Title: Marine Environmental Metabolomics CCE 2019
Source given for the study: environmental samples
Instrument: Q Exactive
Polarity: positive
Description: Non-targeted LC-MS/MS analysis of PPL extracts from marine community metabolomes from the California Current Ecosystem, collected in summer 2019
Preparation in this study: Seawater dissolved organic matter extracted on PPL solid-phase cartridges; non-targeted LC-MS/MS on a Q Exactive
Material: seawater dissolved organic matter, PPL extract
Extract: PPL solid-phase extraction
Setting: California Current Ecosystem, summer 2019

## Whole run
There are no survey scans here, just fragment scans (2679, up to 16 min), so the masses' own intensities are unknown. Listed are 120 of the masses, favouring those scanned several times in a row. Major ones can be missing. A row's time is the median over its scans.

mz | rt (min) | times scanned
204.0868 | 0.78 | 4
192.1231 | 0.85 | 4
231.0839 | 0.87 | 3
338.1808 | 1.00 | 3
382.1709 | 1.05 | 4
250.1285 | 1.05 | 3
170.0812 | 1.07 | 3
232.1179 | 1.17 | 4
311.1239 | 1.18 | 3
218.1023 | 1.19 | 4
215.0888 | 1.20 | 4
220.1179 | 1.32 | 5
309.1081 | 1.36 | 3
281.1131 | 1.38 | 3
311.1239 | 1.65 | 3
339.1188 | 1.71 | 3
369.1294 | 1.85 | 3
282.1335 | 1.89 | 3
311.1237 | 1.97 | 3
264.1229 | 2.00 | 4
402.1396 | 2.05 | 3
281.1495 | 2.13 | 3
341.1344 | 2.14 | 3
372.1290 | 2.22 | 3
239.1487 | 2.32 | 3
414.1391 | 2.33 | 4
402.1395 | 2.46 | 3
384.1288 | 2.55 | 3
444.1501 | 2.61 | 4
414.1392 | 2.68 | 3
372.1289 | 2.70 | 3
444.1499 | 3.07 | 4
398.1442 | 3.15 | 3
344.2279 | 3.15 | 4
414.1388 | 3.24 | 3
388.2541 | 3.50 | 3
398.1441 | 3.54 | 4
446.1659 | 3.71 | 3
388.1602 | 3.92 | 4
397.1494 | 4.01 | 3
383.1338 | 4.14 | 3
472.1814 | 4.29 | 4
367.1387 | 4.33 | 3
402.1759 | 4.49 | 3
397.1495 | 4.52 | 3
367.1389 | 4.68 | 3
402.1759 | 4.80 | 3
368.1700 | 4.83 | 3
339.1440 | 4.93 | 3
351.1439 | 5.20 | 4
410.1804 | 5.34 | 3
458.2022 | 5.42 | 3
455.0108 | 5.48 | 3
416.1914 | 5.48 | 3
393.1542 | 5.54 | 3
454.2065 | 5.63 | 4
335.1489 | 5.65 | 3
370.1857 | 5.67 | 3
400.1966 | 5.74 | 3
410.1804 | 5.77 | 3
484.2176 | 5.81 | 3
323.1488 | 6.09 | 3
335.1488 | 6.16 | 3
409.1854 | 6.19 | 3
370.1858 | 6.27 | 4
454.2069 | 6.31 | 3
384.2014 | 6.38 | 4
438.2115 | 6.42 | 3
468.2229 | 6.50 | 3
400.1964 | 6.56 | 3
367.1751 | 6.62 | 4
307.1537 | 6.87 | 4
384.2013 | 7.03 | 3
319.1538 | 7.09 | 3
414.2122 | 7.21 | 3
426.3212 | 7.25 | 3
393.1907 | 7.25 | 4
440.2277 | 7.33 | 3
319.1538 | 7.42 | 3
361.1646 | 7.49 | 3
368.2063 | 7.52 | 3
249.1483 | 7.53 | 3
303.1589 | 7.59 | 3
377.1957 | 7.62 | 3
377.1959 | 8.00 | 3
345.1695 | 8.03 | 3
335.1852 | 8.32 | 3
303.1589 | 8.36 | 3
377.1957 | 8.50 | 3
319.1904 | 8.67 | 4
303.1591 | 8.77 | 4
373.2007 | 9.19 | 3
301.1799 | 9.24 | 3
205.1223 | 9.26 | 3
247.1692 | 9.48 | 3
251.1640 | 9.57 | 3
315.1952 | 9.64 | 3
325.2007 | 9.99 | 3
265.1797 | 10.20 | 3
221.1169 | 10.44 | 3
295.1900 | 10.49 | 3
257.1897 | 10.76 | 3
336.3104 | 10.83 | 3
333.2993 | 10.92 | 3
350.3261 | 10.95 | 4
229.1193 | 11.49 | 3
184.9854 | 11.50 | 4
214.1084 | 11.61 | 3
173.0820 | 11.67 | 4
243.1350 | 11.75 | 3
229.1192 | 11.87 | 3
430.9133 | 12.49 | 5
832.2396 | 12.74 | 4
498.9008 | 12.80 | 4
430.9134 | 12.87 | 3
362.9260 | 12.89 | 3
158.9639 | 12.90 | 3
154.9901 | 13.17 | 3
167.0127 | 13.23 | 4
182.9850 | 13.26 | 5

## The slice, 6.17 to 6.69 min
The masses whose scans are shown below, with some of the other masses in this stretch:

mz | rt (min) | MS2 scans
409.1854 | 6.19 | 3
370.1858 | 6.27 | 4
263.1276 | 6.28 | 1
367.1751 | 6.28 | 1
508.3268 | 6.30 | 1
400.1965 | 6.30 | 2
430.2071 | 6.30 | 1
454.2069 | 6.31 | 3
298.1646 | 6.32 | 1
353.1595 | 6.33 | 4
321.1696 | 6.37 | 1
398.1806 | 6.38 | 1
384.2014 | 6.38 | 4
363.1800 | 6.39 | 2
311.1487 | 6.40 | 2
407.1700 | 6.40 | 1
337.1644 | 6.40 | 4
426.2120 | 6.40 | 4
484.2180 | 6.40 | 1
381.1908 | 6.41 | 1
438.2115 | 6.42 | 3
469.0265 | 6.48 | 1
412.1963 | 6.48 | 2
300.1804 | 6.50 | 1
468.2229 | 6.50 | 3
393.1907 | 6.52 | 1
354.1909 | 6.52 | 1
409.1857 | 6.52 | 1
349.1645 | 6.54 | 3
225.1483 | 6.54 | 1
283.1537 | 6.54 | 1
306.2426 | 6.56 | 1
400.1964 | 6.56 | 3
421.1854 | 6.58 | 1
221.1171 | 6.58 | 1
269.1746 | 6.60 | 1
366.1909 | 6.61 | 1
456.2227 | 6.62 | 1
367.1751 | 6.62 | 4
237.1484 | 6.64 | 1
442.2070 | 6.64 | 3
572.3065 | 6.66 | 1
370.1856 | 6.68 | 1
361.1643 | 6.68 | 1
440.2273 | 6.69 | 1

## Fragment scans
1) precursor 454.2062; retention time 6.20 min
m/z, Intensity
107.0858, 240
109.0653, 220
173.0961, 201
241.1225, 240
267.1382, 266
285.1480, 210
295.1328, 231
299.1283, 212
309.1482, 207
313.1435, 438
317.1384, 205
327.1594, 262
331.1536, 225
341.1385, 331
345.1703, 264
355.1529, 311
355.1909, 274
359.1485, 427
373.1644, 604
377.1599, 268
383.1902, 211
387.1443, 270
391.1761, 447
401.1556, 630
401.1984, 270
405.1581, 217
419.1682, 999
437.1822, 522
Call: C22H32NO9+; most likely C22H28O9 as [M+NH4]+. No structure assigned.
Fragment ions:
- 107.0858 = C8H11+
- 109.0653 = C7H9O+
- 241.1225 = C16H17O2+
- 295.1328 = C19H19O3+
- 313.1435 = C19H21O4+
- 317.1384 = C18H21O5+
- 327.1594 = C20H23O4+
- 341.1385 = C20H21O5+
- 345.1703 = C20H25O5+
- 373.1644 = C21H25O6+
- 377.1599 = C20H25O7+ (C2H7NO2 lost)
- 387.1443 = C21H23O7+
- 391.1761 = C21H27O7+ (CH5NO2 lost)
- 437.1822 = C22H29O9+ (NH3 lost)

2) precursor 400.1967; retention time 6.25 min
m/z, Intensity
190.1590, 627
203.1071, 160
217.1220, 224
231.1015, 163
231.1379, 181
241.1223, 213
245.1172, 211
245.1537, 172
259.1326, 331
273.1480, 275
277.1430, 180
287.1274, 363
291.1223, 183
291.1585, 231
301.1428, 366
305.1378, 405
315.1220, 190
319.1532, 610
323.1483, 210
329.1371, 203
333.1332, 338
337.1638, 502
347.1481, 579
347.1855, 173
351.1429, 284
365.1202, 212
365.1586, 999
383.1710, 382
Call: The ion is C19H30NO8+.

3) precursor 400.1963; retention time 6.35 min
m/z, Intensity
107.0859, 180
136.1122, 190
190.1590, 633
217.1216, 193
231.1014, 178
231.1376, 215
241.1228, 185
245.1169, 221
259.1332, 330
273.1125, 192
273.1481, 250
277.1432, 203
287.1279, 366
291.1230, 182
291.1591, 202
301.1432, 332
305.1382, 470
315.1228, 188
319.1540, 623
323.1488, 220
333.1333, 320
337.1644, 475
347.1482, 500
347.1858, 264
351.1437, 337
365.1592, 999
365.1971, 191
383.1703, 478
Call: The ion is C19H30NO8+.
Fragment ions:
- 107.0859 = C8H11+
- 190.1590 = C13H20N+
- 231.1376 = C15H19O2+
- 241.1228 = C16H17O2+
- 259.1332 = C16H19O3+
- 273.1125 = C16H17O4+
- 287.1279 = C17H19O4+
- 291.1230 = C16H19O5+
- 291.1591 = C17H23O4+
- 305.1382 = C17H21O5+
- 315.1228 = C18H19O5+
- 319.1540 = C18H23O5+
- 323.1488 = C17H23O6+ (C2H7NO2 lost)
- 333.1333 = C18H21O6+
- 337.1644 = C18H25O6+ (CH5NO2 lost)
- 351.1437 = C18H23O7+
- 365.1592 = C19H25O7+ (H2O + NH3 lost)
- 383.1703 = C19H27O8+ (NH3 lost)

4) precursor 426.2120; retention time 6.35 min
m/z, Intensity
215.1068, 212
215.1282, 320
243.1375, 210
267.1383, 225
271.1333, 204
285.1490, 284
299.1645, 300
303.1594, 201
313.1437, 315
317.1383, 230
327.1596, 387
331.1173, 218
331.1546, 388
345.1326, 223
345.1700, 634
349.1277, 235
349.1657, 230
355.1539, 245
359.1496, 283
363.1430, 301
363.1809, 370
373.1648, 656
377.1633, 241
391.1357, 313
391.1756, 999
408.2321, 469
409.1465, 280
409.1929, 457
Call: C21H32NO8+; most likely C21H28O8 as [M+NH4]+. No structure assigned.
Fragment ions:
- 215.1068 = C14H15O2+
- 215.1282 = C11H19O4+
- 267.1383 = C18H19O2+
- 285.1490 = C18H21O3+
- 299.1645 = C19H23O3+
- 303.1594 = C18H23O4+
- 313.1437 = C19H21O4+
- 317.1383 = C18H21O5+
- 327.1596 = C20H23O4+
- 331.1546 = C19H23O5+
- 345.1700 = C20H25O5+
- 349.1657 = C19H25O6+ (C2H7NO2 lost)
- 355.1539 = C21H23O5+
- 359.1496 = C20H23O6+
- 363.1809 = C20H27O6+ (CH5NO2 lost)
- 373.1648 = C21H25O6+ (2 H2O + NH3 lost)
- 391.1756 = C21H27O7+ (H2O + NH3 lost)

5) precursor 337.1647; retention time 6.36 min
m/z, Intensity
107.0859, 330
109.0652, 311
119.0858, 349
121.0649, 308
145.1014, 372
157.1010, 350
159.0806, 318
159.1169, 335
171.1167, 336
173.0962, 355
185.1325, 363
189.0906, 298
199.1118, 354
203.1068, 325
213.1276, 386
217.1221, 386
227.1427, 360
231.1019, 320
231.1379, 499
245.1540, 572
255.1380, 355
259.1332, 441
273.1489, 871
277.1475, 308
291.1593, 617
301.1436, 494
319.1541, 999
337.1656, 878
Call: The ion is C18H25O6+.
Fragment ions:
- 107.0859 = C8H11+
- 109.0652 = C7H9O+
- 119.0858 = C9H11+
- 121.0649 = C8H9O+
- 159.0806 = C11H11O+
- 171.1167 = C13H15+
- 185.1325 = C14H17+
- 189.0906 = C12H13O2+
- 199.1118 = C14H15O+
- 203.1068 = C13H15O2+
- 213.1276 = C15H17O+
- 217.1221 = C14H17O2+
- 227.1427 = C16H19O+
- 231.1019 = C14H15O3+
- 231.1379 = C15H19O2+
- 245.1540 = C16H21O2+ (C2H4O4 lost)
- 255.1380 = C17H19O2+
- 259.1332 = C16H19O3+ (C2H6O3 lost)
- 273.1489 = C17H21O3+ (CH2O2 + H2O lost)
- 291.1593 = C17H23O4+ (CH2O2 lost)
- 301.1436 = C18H21O4+ (2 H2O lost)
- 319.1541 = C18H23O5+ (H2O lost)
- 337.1656 = C18H25O6+ precursor

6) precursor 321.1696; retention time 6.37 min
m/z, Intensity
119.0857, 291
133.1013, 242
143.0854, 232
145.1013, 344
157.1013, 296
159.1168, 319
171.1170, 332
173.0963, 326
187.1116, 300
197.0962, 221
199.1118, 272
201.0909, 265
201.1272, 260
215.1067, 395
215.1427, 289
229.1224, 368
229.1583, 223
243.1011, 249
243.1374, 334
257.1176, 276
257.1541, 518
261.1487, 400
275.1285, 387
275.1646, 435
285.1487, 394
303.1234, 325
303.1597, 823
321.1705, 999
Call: The ion is C18H25O5+.
Fragment ions:
- 119.0857 = C9H11+
- 143.0854 = C11H11+
- 171.1170 = C13H15+
- 187.1116 = C13H15O+
- 199.1118 = C14H15O+
- 201.0909 = C13H13O2+
- 201.1272 = C14H17O+
- 215.1067 = C14H15O2+
- 215.1427 = C15H19O+
- 229.1224 = C15H17O2+ (C3H8O3 lost)
- 229.1583 = C16H21O+ (C2H4O4 lost)
- 257.1176 = C16H17O3+
- 257.1541 = C17H21O2+ (CH2O2 + H2O lost)
- 261.1487 = C16H21O3+ (C2H4O2 lost)
- 275.1285 = C16H19O4+ (C2H6O lost)
- 275.1646 = C17H23O3+ (CH2O2 lost)
- 285.1487 = C18H21O3+ (2 H2O lost)
- 303.1597 = C18H23O4+ (H2O lost)
- 321.1705 = C18H25O5+ precursor

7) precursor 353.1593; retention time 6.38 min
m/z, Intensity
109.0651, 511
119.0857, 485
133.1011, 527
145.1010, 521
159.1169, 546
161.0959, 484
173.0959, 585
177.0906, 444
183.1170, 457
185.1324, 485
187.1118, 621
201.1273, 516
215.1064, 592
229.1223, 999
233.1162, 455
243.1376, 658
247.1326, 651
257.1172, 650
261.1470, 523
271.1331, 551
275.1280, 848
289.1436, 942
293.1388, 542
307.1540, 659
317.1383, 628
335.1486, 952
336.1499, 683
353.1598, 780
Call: C18H25O7+; most likely C18H24O7 as [M+H]+. No structure assigned.
Fragment ions:
- 109.0651 = C7H9O+
- 119.0857 = C9H11+
- 177.0906 = C11H13O2+
- 183.1170 = C14H15+
- 185.1324 = C14H17+
- 187.1118 = C13H15O+
- 201.1273 = C14H17O+
- 215.1064 = C14H15O2+
- 229.1223 = C15H17O2+
- 247.1326 = C15H19O3+
- 257.1172 = C16H17O3+
- 271.1331 = C17H19O3+
- 275.1280 = C16H19O4+ (C2H6O3 lost)
- 289.1436 = C17H21O4+ (CH2O2 + H2O lost)
- 293.1388 = C16H21O5+ (C2H4O2 lost)
- 307.1540 = C17H23O5+ (CH2O2 lost)
- 317.1383 = C18H21O5+ (2 H2O lost)
- 353.1598 = C18H25O7+ precursor

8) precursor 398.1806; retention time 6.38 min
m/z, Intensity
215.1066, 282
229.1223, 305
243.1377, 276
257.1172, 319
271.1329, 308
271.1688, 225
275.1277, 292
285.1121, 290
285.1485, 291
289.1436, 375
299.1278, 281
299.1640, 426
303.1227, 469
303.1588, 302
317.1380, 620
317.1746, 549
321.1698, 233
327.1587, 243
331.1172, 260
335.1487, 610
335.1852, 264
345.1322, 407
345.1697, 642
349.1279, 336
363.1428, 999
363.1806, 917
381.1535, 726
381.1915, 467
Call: C19H28NO8+; most likely C19H24O8 as [M+NH4]+. No structure assigned.

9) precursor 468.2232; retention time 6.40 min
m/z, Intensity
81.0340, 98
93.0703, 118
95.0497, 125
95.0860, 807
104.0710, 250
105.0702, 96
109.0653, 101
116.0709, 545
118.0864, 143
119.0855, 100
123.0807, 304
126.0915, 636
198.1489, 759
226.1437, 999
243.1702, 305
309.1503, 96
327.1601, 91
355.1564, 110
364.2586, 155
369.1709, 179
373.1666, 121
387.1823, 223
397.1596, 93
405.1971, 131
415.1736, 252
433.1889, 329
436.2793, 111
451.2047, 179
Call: The ion is C23H34NO9+.
Fragment ions:
- 81.0340 = C5H5O+
- 93.0703 = C7H9+
- 95.0497 = C6H7O+
- 95.0860 = C7H11+
- 105.0702 = C8H9+
- 109.0653 = C7H9O+
- 119.0855 = C9H11+
- 123.0807 = C8H11O+
- 198.1489 = C11H20NO2+
- 226.1437 = C12H20NO3+
- 309.1503 = C20H21O3+
- 327.1601 = C20H23O4+
- 369.1709 = C22H25O5+
- 373.1666 = C21H25O6+
- 387.1823 = C22H27O6+

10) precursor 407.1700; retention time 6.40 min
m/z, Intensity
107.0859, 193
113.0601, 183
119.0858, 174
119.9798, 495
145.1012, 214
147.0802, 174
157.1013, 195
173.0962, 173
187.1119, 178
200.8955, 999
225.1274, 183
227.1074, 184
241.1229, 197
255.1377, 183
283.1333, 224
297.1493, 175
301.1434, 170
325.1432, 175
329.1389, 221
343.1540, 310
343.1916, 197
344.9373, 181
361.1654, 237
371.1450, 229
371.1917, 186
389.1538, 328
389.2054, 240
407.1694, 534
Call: Best ion formula, uncertain: C21H27O8+.
Fragment ions:
- 107.0859 = C8H11+
- 113.0601 = C6H9O2+
- 119.0858 = C9H11+
- 147.0802 = C10H11O+
- 187.1119 = C13H15O+
- 225.1274 = C16H17O+
- 227.1074 = C15H15O2+
- 241.1229 = C16H17O2+
- 255.1377 = C17H19O2+
- 283.1333 = C18H19O3+
- 297.1493 = C19H21O3+
- 301.1434 = C18H21O4+
- 325.1432 = C20H21O4+
- 329.1389 = C19H21O5+ (C2H6O3 lost)
- 343.1540 = C20H23O5+ (CH2O2 + H2O lost)
- 361.1654 = C20H25O6+ (CH2O2 lost)
- 407.1694 = C21H27O8+ precursor

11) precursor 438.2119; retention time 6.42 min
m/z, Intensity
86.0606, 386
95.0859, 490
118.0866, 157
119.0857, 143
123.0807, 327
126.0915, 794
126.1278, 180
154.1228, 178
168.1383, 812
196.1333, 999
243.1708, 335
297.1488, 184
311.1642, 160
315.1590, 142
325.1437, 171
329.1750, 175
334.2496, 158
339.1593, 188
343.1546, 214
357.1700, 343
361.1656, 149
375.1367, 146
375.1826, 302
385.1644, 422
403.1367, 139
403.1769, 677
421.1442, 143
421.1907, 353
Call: The ion is C22H32NO8+.
Fragment ions:
- 95.0859 = C7H11+
- 119.0857 = C9H11+
- 123.0807 = C8H11O+
- 154.1228 = C9H16NO+
- 168.1383 = C10H18NO+
- 196.1333 = C11H18NO2+
- 297.1488 = C19H21O3+
- 311.1642 = C20H23O3+
- 315.1590 = C19H23O4+
- 325.1437 = C20H21O4+
- 329.1750 = C20H25O4+
- 339.1593 = C21H23O4+
- 343.1546 = C20H23O5+
- 357.1700 = C21H25O5+
- 361.1656 = C20H25O6+ (C2H7NO2 lost)
- 385.1644 = C22H25O6+ (2 H2O + NH3 lost)
- 403.1769 = C22H27O7+ (H2O + NH3 lost)

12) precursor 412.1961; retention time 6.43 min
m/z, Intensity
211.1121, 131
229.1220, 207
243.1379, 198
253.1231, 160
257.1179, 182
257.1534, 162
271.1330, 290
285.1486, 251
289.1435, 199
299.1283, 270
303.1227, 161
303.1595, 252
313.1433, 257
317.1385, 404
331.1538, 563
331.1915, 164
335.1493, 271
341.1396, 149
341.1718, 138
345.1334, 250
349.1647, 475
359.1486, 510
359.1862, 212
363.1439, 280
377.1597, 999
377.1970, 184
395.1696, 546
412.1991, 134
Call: C20H30NO8+; most likely C20H26O8 as [M+NH4]+. No structure assigned.
Fragment ions:
- 211.1121 = C15H15O+
- 229.1220 = C15H17O2+
- 243.1379 = C16H19O2+
- 253.1231 = C17H17O2+
- 257.1534 = C17H21O2+
- 271.1330 = C17H19O3+
- 285.1486 = C18H21O3+
- 289.1435 = C17H21O4+
- 299.1283 = C18H19O4+
- 303.1227 = C17H19O5+
- 303.1595 = C18H23O4+
- 313.1433 = C19H21O4+
- 317.1385 = C18H21O5+
- 331.1538 = C19H23O5+
- 335.1493 = C18H23O6+ (C2H7NO2 lost)
- 341.1396 = C20H21O5+
- 345.1334 = C19H21O6+
- 349.1647 = C19H25O6+ (CH5NO2 lost)
- 363.1439 = C19H23O7+
- 377.1597 = C20H25O7+ (H2O + NH3 lost)
- 412.1991 = C20H30NO8+ precursor

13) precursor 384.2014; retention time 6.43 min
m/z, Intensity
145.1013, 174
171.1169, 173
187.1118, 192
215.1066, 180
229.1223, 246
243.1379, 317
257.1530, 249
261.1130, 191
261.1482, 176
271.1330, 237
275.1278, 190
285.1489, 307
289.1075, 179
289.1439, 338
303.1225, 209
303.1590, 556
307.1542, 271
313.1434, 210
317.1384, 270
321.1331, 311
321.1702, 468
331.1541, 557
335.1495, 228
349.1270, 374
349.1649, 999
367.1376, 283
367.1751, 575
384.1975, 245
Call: C19H30NO7+; most likely C19H26O7 as [M+NH4]+. No structure assigned.
Fragment ions:
- 171.1169 = C13H15+
- 187.1118 = C13H15O+
- 243.1379 = C16H19O2+
- 271.1330 = C17H19O3+
- 275.1278 = C16H19O4+
- 285.1489 = C18H21O3+
- 289.1075 = C16H17O5+
- 289.1439 = C17H21O4+
- 303.1225 = C17H19O5+
- 303.1590 = C18H23O4+
- 307.1542 = C17H23O5+ (C2H7NO2 lost)
- 313.1434 = C19H21O4+
- 317.1384 = C18H21O5+
- 321.1331 = C17H21O6+
- 321.1702 = C18H25O5+ (CH5NO2 lost)
- 331.1541 = C19H23O5+ (2 H2O + NH3 lost)
- 335.1495 = C18H23O6+
- 349.1649 = C19H25O6+ (H2O + NH3 lost)
- 367.1751 = C19H27O7+ (NH3 lost)

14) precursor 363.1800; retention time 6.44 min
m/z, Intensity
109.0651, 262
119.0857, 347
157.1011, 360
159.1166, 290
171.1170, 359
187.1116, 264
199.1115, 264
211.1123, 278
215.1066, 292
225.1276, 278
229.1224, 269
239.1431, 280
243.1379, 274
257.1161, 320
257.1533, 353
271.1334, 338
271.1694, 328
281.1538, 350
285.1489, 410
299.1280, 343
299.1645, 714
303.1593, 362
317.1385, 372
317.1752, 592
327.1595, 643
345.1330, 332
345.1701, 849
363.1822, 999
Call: The ion is C20H27O6+.
Fragment ions:
- 109.0651 = C7H9O+
- 119.0857 = C9H11+
- 171.1170 = C13H15+
- 187.1116 = C13H15O+
- 199.1115 = C14H15O+
- 211.1123 = C15H15O+
- 215.1066 = C14H15O2+
- 225.1276 = C16H17O+
- 229.1224 = C15H17O2+
- 239.1431 = C17H19O+
- 243.1379 = C16H19O2+
- 257.1533 = C17H21O2+
- 271.1334 = C17H19O3+ (C3H8O3 lost)
- 271.1694 = C18H23O2+ (C2H4O4 lost)
- 281.1538 = C19H21O2+
- 285.1489 = C18H21O3+ (C2H6O3 lost)
- 299.1280 = C18H19O4+
- 299.1645 = C19H23O3+ (CH2O2 + H2O lost)
- 303.1593 = C18H23O4+ (C2H4O2 lost)
- 317.1385 = C18H21O5+ (C2H6O lost)
- 317.1752 = C19H25O4+ (CH2O2 lost)
- 327.1595 = C20H23O4+ (2 H2O lost)
- 345.1701 = C20H25O5+ (H2O lost)
- 363.1822 = C20H27O6+ precursor

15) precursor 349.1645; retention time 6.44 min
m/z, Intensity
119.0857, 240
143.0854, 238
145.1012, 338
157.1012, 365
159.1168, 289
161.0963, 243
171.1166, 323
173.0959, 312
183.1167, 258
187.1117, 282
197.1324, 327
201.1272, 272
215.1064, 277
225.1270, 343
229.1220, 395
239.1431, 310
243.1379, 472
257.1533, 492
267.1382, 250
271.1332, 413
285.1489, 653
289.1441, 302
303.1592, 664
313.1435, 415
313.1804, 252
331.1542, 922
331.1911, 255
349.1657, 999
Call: The ion is C19H25O6+.
Fragment ions:
- 119.0857 = C9H11+
- 143.0854 = C11H11+
- 171.1166 = C13H15+
- 183.1167 = C14H15+
- 187.1117 = C13H15O+
- 197.1324 = C15H17+
- 201.1272 = C14H17O+
- 215.1064 = C14H15O2+
- 225.1270 = C16H17O+
- 229.1220 = C15H17O2+
- 239.1431 = C17H19O+
- 243.1379 = C16H19O2+
- 257.1533 = C17H21O2+ (C2H4O4 lost)
- 267.1382 = C18H19O2+
- 271.1332 = C17H19O3+ (C2H6O3 lost)
- 285.1489 = C18H21O3+ (CH2O2 + H2O lost)
- 289.1441 = C17H21O4+ (C2H4O2 lost)
- 303.1592 = C18H23O4+ (CH2O2 lost)
- 313.1435 = C19H21O4+ (2 H2O lost)
- 331.1542 = C19H23O5+ (H2O lost)
- 349.1657 = C19H25O6+ precursor

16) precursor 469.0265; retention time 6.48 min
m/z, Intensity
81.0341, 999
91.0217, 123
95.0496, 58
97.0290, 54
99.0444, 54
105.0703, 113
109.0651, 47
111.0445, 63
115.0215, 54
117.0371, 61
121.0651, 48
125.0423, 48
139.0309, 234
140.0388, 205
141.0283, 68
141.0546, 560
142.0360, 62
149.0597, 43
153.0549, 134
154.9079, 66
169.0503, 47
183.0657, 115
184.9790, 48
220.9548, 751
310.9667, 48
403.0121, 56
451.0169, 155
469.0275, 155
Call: Precursor loses H2O to 451.0169. Low-mass fragments fit 153.0549 C8H9O3+, 141.0546 C7H9O3+, 111.0445 C6H7O2+, 105.0703 C8H9+, 99.0444 C5H7O2+, 97.0290 C5H5O2+, 95.0496 C6H7O+, 81.0341 C5H5O+.

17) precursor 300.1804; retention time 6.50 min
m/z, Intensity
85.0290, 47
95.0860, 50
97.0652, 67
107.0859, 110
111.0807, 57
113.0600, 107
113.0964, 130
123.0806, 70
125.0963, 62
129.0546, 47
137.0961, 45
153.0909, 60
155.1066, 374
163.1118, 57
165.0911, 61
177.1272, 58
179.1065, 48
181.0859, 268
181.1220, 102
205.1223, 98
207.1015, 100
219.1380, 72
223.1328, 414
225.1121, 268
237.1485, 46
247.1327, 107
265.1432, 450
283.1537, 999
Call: C15H26NO5+; most likely C15H22O5 as [M+NH4]+. No structure assigned.
Fragment ions:
- 85.0290 = C4H5O2+
- 95.0860 = C7H11+
- 97.0652 = C6H9O+
- 107.0859 = C8H11+
- 111.0807 = C7H11O+
- 113.0600 = C6H9O2+
- 113.0964 = C7H13O+
- 123.0806 = C8H11O+
- 125.0963 = C8H13O+
- 129.0546 = C6H9O3+
- 137.0961 = C9H13O+
- 153.0909 = C9H13O2+
- 155.1066 = C9H15O2+
- 163.1118 = C11H15O+
- 165.0911 = C10H13O2+
- 177.1272 = C12H17O+
- 179.1065 = C11H15O2+
- 181.0859 = C10H13O3+
- 181.1220 = C11H17O2+
- 205.1223 = C13H17O2+
- 207.1015 = C12H15O3+
- 219.1380 = C14H19O2+
- 223.1328 = C13H19O3+ (C2H7NO2 lost)
- 225.1121 = C12H17O4+ (C3H9NO lost)
- 237.1485 = C14H21O3+ (CH5NO2 lost)
- 247.1327 = C15H19O3+ (2 H2O + NH3 lost)
- 265.1432 = C15H21O4+ (H2O + NH3 lost)

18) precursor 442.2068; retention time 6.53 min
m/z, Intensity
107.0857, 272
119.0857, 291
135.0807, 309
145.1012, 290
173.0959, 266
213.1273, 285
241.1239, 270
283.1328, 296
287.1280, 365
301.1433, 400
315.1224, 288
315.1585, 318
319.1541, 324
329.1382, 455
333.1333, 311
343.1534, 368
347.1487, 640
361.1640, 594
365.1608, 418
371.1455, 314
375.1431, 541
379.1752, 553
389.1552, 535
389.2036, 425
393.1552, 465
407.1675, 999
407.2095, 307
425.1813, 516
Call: C21H32NO9+; most likely C21H28O9 as [M+NH4]+. No structure assigned.
Fragment ions:
- 107.0857 = C8H11+
- 119.0857 = C9H11+
- 135.0807 = C9H11O+
- 213.1273 = C15H17O+
- 241.1239 = C16H17O2+
- 283.1328 = C18H19O3+
- 301.1433 = C18H21O4+
- 319.1541 = C18H23O5+
- 329.1382 = C19H21O5+
- 333.1333 = C18H21O6+
- 347.1487 = C19H23O6+
- 365.1608 = C19H25O7+ (C2H7NO2 lost)
- 379.1752 = C20H27O7+ (CH5NO2 lost)
- 393.1552 = C20H25O8+
- 425.1813 = C21H29O9+ (NH3 lost)

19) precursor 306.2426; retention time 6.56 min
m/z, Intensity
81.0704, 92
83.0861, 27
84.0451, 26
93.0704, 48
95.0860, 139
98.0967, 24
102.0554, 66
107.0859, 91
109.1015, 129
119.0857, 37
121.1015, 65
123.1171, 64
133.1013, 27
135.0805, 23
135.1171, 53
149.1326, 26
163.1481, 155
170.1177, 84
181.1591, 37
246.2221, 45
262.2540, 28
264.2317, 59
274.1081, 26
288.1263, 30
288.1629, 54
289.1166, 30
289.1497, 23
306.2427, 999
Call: The ion is C19H32NO2+.
Fragment ions:
- 81.0704 = C6H9+
- 83.0861 = C6H11+
- 84.0451 = C4H6NO+
- 93.0704 = C7H9+
- 95.0860 = C7H11+
- 98.0967 = C6H12N+
- 102.0554 = C4H8NO2+
- 107.0859 = C8H11+
- 109.1015 = C8H13+
- 119.0857 = C9H11+
- 123.1171 = C9H15+
- 135.0805 = C9H11O+
- 135.1171 = C10H15+
- 149.1326 = C11H17+
- 163.1481 = C12H19+
- 170.1177 = C9H16NO2+
- 181.1591 = C12H21O+
- 246.2221 = C17H28N+ (C2H4O2 lost)
- 262.2540 = C18H32N+ (CO2 lost)
- 306.2427 = C19H32NO2+ precursor

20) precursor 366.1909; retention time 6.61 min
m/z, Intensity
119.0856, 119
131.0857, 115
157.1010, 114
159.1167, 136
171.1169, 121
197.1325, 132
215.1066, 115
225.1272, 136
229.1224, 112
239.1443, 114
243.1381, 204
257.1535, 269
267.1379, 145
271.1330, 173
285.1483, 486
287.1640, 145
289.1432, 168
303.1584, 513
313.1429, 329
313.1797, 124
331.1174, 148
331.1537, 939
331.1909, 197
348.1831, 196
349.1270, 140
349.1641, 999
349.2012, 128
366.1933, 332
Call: C19H28NO6+; most likely C19H24O6 as [M+NH4]+. No structure assigned.

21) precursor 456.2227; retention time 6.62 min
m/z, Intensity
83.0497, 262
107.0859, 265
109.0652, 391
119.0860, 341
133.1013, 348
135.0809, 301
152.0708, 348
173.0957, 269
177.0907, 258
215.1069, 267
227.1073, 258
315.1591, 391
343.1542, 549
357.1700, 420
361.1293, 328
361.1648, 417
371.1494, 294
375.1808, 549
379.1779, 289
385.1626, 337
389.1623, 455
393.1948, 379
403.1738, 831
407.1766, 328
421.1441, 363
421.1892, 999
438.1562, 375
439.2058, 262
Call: The ion is C22H34NO9+.
Fragment ions:
- 83.0497 = C5H7O+
- 107.0859 = C8H11+
- 109.0652 = C7H9O+
- 119.0860 = C9H11+
- 135.0809 = C9H11O+
- 152.0708 = C8H10NO2+
- 177.0907 = C11H13O2+
- 215.1069 = C14H15O2+
- 227.1073 = C15H15O2+
- 315.1591 = C19H23O4+
- 343.1542 = C20H23O5+
- 357.1700 = C21H25O5+
- 361.1293 = C19H21O7+
- 361.1648 = C20H25O6+
- 371.1494 = C21H23O6+
- 375.1808 = C21H27O6+

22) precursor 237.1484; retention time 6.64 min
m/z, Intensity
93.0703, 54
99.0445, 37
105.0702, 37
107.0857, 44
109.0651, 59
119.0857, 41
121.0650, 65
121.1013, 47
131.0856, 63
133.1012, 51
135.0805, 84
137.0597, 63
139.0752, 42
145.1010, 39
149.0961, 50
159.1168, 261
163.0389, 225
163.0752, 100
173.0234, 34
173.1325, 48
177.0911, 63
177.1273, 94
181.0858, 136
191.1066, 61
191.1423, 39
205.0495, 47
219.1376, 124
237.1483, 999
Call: C14H21O3+; most likely C14H20O3 as [M+H]+. No structure assigned.
Fragment ions:
- 93.0703 = C7H9+
- 99.0445 = C5H7O2+
- 105.0702 = C8H9+
- 107.0857 = C8H11+
- 109.0651 = C7H9O+
- 119.0857 = C9H11+
- 121.0650 = C8H9O+
- 131.0856 = C10H11+
- 135.0805 = C9H11O+
- 137.0597 = C8H9O2+
- 139.0752 = C8H11O2+ (C6H10O lost)
- 149.0961 = C10H13O+ (C4H8O2 lost)
- 163.0752 = C10H11O2+ (C4H10O lost)
- 173.1325 = C13H17+ (CH2O2 + H2O lost)
- 177.0911 = C11H13O2+ (C3H8O lost)
- 177.1273 = C12H17O+ (C2H4O2 lost)
- 181.0858 = C10H13O3+ (C4H8 lost)
- 191.1066 = C12H15O2+ (C2H6O lost)
- 219.1376 = C14H19O2+ (H2O lost)
- 237.1483 = C14H21O3+ precursor

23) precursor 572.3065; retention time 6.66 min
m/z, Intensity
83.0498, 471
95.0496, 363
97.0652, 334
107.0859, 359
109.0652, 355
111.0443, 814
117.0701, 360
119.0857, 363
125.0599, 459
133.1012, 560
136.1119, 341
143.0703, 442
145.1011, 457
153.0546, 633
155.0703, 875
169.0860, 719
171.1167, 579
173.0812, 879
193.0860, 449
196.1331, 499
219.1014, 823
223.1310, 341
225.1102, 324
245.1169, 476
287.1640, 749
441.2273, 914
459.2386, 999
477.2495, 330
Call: The ion is C28H46NO11+.
Fragment ions:
- 83.0498 = C5H7O+
- 95.0496 = C6H7O+
- 97.0652 = C6H9O+
- 107.0859 = C8H11+
- 109.0652 = C7H9O+
- 111.0443 = C6H7O2+
- 117.0701 = C9H9+
- 119.0857 = C9H11+
- 125.0599 = C7H9O2+
- 143.0703 = C7H11O3+
- 153.0546 = C8H9O3+
- 155.0703 = C8H11O3+
- 169.0860 = C9H13O3+
- 171.1167 = C13H15+
- 173.0812 = C8H13O4+
- 193.0860 = C11H13O3+
- 196.1331 = C11H18NO2+
- 219.1014 = C13H15O3+
- 245.1169 = C15H17O3+
- 287.1640 = C18H23O3+
- 441.2273 = C26H33O6+
- 459.2386 = C26H35O7+
- 477.2495 = C26H37O8+

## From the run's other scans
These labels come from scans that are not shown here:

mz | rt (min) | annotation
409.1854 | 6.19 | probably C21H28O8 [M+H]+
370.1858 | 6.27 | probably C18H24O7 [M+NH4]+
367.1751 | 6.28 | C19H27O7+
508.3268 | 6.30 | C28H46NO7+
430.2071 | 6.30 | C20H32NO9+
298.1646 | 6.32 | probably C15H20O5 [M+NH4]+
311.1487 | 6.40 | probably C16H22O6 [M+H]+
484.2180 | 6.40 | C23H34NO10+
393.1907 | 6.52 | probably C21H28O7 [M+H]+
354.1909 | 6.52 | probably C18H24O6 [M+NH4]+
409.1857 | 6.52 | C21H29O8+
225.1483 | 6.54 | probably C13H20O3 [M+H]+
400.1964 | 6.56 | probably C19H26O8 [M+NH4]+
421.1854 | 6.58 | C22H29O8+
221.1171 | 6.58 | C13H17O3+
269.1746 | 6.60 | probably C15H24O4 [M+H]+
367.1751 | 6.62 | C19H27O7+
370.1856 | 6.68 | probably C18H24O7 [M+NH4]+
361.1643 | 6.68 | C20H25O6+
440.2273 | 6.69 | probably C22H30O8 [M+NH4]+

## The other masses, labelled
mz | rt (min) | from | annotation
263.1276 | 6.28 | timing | probably [M+H-H2O]+ of the molecule that gives 298.1646 (C15H20O5)
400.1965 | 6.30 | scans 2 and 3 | probably C19H30NO8+
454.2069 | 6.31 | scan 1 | probably C22H28O9 [M+NH4]+
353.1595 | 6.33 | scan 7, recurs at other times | probably C18H24O7 [M+H]+ (perhaps background, or a peak's tail)
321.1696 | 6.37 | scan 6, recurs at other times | C18H25O5+ (perhaps background, or a peak's tail)
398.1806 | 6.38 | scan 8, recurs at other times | probably C19H24O8 [M+NH4]+ (perhaps background, or a peak's tail)
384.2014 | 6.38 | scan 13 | probably C19H26O7 [M+NH4]+
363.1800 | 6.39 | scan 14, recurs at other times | C20H27O6+ (perhaps background, or a peak's tail)
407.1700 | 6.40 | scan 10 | tentatively C21H27O8+
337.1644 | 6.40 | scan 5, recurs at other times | C18H25O6+ (perhaps background, or a peak's tail)
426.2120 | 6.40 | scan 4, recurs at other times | probably C21H28O8 [M+NH4]+ (perhaps background, or a peak's tail)
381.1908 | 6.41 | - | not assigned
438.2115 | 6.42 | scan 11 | C22H32NO8+
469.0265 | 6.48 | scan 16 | not assigned
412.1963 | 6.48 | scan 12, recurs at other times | probably C20H26O8 [M+NH4]+ (perhaps background, or a peak's tail)
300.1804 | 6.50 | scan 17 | probably C15H22O5 [M+NH4]+
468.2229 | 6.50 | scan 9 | C23H34NO9+
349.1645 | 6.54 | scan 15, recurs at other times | C19H25O6+ (perhaps background, or a peak's tail)
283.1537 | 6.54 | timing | probably [M+H]+ of the molecule that gives 300.1804 (C15H22O5)
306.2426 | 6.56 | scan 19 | C19H32NO2+
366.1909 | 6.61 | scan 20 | probably C19H24O6 [M+NH4]+
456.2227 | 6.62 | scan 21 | C22H34NO9+
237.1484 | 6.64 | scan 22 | probably C14H20O3 [M+H]+
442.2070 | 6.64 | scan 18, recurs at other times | probably C21H28O9 [M+NH4]+ (perhaps background, or a peak's tail)
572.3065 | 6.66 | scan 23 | C28H46NO11+

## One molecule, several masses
- At 6.32 min, 2 masses probably come from one molecule, C15H20O5: 298.1646 [M+NH4]+ and 263.1276 [M+H-H2O]+.
- At 6.50 min, 2 masses probably come from one molecule, C15H22O5: 300.1804 [M+NH4]+ and 283.1537 [M+H]+.